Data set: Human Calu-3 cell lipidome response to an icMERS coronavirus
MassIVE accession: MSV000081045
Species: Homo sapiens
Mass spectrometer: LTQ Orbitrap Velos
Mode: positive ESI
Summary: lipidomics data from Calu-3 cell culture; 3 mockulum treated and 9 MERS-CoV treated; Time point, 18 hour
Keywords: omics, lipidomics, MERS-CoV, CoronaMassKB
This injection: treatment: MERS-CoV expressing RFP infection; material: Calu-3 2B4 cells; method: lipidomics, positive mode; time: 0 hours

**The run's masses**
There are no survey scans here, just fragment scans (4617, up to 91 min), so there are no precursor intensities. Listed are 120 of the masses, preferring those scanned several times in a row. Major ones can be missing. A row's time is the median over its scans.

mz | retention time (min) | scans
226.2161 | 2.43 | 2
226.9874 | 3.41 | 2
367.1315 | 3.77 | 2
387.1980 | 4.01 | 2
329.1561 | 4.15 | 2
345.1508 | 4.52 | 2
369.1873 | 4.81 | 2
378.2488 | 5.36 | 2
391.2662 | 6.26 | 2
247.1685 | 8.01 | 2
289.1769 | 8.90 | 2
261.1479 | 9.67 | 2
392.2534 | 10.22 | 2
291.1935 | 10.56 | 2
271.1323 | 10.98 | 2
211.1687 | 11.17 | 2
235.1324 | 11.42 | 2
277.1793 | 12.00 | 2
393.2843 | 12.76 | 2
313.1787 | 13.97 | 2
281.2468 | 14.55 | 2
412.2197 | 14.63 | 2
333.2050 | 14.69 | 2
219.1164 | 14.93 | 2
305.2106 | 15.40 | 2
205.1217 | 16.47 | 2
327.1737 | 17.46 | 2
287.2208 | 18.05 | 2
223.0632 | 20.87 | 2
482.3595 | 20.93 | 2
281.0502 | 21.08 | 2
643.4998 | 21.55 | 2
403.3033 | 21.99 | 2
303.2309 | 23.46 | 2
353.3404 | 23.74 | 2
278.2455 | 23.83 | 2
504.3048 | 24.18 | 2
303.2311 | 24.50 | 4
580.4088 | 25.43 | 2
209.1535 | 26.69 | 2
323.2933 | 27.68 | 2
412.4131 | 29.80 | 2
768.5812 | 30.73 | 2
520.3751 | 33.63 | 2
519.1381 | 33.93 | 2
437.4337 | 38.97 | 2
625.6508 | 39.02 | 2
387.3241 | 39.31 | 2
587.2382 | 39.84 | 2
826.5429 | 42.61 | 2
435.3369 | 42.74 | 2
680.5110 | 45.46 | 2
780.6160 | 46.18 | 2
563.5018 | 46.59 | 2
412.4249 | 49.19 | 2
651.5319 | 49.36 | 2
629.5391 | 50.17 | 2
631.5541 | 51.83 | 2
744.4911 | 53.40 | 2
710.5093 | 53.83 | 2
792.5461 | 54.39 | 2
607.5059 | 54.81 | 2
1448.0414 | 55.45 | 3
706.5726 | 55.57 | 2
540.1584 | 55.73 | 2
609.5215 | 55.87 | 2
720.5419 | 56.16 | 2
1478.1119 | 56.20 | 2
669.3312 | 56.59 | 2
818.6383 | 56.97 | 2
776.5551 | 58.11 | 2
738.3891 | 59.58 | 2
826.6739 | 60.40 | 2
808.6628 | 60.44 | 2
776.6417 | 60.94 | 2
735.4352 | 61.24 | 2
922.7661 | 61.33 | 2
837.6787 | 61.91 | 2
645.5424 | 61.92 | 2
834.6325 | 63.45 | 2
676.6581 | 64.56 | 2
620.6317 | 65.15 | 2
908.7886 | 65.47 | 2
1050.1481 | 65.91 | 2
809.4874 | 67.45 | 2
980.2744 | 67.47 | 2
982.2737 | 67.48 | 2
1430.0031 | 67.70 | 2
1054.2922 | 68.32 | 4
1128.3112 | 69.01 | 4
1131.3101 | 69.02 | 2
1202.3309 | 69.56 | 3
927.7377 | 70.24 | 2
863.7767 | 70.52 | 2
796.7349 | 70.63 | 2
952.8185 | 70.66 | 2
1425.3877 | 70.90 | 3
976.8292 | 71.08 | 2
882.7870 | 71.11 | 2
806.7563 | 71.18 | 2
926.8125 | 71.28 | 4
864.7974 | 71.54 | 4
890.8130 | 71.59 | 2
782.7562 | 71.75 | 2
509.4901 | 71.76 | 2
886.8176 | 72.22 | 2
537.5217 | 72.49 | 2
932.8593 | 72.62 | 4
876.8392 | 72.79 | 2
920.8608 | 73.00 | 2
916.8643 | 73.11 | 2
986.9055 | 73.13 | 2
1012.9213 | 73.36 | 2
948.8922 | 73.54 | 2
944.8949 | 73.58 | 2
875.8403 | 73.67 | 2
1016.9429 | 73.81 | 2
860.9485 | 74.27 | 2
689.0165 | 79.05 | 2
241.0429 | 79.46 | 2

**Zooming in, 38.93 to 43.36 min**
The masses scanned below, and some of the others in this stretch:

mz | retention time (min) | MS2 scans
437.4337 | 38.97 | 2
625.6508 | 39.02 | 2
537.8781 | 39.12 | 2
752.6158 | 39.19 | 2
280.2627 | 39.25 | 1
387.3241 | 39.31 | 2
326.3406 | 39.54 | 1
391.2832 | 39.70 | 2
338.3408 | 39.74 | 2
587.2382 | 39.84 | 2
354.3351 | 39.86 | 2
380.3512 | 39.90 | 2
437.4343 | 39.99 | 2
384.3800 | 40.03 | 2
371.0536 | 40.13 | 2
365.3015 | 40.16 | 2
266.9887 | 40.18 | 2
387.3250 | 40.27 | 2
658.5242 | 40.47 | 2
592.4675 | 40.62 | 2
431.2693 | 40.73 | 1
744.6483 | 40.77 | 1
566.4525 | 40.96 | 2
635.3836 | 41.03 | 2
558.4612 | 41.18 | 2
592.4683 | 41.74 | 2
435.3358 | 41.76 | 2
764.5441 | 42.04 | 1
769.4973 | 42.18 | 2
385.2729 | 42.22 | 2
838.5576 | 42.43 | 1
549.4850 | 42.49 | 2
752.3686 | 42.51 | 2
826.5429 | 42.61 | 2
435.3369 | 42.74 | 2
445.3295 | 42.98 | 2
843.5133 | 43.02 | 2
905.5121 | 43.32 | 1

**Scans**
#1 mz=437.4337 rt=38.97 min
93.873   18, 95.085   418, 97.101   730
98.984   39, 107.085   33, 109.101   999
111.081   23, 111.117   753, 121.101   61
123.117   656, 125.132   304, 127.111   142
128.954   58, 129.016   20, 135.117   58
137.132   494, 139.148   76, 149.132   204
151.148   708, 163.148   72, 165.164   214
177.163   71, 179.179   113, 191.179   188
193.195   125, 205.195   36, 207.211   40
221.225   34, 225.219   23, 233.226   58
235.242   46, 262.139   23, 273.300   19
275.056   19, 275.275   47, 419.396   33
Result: Peaks explained: 111.117 C8H15+, 109.101 C8H13+. Composition C29H57O2+; not identified further. Confidence 0.96.

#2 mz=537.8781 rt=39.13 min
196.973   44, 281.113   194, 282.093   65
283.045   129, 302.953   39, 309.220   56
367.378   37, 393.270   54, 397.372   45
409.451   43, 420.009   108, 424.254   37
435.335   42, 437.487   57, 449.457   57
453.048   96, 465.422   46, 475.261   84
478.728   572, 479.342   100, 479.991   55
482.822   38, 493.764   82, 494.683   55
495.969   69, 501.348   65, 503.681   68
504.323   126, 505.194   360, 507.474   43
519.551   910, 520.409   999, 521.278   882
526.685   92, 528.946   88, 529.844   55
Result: Reads as inorganic or metal-containing ion. A better scan would help confirm this. Confidence 0.78.

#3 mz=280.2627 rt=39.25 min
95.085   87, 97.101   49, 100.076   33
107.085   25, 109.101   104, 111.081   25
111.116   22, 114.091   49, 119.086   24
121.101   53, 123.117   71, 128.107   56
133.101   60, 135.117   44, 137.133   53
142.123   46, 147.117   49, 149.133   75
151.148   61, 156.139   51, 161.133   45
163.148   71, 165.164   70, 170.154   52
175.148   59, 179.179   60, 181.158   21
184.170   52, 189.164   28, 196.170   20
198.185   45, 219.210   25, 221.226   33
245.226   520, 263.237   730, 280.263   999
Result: Composition C18H34NO+; not identified further. Confidence 1.00. Likely class: Fatty Acyls.

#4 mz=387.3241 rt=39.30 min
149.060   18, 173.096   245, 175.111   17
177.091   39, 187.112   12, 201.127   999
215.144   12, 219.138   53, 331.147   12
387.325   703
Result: Best ion formula, uncertain: C26H43O2+. Confidence 0.64.

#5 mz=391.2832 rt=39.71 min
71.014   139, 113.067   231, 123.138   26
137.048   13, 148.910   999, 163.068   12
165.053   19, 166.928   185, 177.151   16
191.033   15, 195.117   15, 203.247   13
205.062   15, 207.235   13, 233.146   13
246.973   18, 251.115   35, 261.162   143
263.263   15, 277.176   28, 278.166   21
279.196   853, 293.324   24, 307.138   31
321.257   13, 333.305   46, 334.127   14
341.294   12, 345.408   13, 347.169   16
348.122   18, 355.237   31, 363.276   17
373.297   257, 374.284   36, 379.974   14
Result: Best ion formula, uncertain: C24H39O4+. Much of the strong signal is not assigned to this ion.

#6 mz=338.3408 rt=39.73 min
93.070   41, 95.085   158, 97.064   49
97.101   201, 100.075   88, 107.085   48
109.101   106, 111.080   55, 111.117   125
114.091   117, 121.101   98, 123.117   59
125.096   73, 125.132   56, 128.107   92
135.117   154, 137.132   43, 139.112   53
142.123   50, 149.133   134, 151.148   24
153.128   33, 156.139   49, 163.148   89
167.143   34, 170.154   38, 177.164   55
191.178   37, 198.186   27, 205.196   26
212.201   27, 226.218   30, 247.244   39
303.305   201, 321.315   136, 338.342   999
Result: Likely formula C22H43NO ([M+H]+, ion C22H44NO+). Confidence 0.94. Likely class: Fatty Acyls.

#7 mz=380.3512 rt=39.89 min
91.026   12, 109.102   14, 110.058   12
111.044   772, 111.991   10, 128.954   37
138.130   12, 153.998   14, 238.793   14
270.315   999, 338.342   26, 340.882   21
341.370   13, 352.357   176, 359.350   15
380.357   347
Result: Assigned ions: 352.357 C23H46NO+, 270.315 C18H40N+, 111.044 C6H7O2+. Likely formula C24H45NO2 ([M+H]+, ion C24H46NO2+). Confidence 0.91.
Candidates for C24H45NO2 [M+H]+, with the chance of each:
CCCCCCCCCCCCCCCCCCNCc1ccc(CO)o1 (in silico) 23%
something else 77%

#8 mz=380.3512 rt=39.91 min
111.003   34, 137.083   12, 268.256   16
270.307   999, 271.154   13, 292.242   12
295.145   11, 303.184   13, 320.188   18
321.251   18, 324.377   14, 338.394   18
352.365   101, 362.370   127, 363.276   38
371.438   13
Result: Composition C24H46NO2+; not identified further. A better scan would help confirm this. Much of the strong signal is not assigned to this ion.

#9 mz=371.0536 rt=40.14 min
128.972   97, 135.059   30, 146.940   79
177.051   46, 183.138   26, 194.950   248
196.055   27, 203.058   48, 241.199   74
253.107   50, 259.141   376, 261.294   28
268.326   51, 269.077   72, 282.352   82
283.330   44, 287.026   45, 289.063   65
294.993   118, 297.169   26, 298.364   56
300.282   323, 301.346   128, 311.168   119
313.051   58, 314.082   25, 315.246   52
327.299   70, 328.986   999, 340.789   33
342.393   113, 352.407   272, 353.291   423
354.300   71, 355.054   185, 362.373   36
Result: Reads as metal adduct ion. A better scan would help confirm this. Confidence 0.76.

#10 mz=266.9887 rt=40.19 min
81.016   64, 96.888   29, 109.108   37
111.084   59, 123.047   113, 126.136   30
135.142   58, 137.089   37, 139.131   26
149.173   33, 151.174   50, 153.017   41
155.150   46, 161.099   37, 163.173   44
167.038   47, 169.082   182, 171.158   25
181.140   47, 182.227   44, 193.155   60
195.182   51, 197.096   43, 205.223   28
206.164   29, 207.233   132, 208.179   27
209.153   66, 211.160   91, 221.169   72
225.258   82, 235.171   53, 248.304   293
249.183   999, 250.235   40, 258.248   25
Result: Reads as inorganic or metal-containing ion. A better scan would help confirm this. Confidence 0.78.

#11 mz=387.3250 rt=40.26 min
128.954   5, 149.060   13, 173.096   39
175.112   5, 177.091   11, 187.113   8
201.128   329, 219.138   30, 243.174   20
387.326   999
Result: Best ion formula, uncertain: C26H43O2+. Confidence 0.64.

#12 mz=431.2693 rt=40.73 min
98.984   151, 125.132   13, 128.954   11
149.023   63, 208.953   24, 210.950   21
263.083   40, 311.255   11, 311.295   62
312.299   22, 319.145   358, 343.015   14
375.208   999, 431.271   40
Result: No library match. Tentative formulas, best first: C26H40O3P+, score 0.25. Neutral losses: C4H8 to 375.208.

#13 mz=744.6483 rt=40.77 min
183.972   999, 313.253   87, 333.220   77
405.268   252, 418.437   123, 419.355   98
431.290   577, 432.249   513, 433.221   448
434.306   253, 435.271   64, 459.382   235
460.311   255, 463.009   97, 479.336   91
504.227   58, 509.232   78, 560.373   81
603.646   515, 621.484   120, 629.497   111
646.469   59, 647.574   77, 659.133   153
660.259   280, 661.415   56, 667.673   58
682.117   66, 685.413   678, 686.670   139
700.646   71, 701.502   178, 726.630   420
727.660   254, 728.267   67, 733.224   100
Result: Fragments: 647.574 C45H75O2+, 603.646 C42H83O+, 459.382 C30H51O3+, 333.220 C24H29O+, 313.253 C22H33O+. Best ion formula, uncertain: C47H86NO5+. Much of the strong signal is not assigned to this ion.

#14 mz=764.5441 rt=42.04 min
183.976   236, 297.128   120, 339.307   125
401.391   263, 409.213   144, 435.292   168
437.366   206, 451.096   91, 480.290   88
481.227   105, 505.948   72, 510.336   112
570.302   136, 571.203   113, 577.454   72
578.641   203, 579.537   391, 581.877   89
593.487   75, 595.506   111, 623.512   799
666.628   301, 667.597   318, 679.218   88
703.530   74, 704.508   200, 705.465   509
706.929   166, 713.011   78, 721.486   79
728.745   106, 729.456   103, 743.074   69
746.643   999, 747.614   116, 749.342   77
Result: Fragment formulas: 579.537 C37H71O4+, 409.213 C22H34O5P+, 297.128 C22H17O+. PS 34:0, C40H78NO10P, [M+H]+; phosphatidylserine by its class-specific fragments.

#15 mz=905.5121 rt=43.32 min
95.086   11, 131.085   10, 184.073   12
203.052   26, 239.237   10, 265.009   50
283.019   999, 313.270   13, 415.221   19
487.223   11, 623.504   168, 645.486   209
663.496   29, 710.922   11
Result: Lipid PI 38:6 (C47H79O13P, [M+Na]+); chains and positions are not fixed. Confidence 0.98.

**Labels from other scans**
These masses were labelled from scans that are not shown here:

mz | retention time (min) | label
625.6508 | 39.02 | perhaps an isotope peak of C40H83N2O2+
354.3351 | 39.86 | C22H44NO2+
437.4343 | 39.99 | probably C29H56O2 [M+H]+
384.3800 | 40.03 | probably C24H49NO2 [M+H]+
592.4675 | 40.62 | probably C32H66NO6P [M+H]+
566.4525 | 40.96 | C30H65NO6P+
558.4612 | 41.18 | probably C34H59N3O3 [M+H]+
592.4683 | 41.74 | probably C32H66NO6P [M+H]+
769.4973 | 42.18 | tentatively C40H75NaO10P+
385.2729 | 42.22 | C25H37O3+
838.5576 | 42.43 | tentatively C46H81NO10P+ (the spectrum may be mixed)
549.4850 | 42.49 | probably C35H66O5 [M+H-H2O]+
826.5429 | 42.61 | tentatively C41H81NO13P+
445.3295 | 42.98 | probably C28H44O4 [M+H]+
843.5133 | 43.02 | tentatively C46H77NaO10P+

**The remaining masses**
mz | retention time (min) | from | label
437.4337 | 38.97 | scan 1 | C29H57O2+
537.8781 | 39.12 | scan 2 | probably an inorganic or metal-containing ion
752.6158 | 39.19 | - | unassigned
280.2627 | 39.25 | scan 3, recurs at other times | C18H34NO+ (perhaps background, or a peak's tail)
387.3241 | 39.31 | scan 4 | tentatively C26H43O2+
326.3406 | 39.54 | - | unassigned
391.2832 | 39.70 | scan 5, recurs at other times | tentatively C24H39O4+ (the spectrum may be mixed) (perhaps background, or a peak's tail)
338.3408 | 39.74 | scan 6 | probably C22H43NO [M+H]+
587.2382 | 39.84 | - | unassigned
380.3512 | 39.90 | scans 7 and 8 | probably C24H45NO2 [M+H]+
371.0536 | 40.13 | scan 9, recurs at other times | probably a metal adduct ion (perhaps background, or a peak's tail)
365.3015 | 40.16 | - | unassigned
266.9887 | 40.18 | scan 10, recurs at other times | probably an inorganic or metal-containing ion (perhaps background, or a peak's tail)
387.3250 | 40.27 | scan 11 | tentatively C26H43O2+
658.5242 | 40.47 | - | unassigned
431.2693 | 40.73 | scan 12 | unassigned
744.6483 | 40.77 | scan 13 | tentatively C47H86NO5+ (the spectrum may be mixed)
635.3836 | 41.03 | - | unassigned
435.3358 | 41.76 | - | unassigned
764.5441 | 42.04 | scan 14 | PS 34:0, C40H78NO10P [M+H]+
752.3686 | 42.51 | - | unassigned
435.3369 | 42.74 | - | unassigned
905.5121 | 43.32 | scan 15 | PI 38:6, C47H79O13P [M+Na]+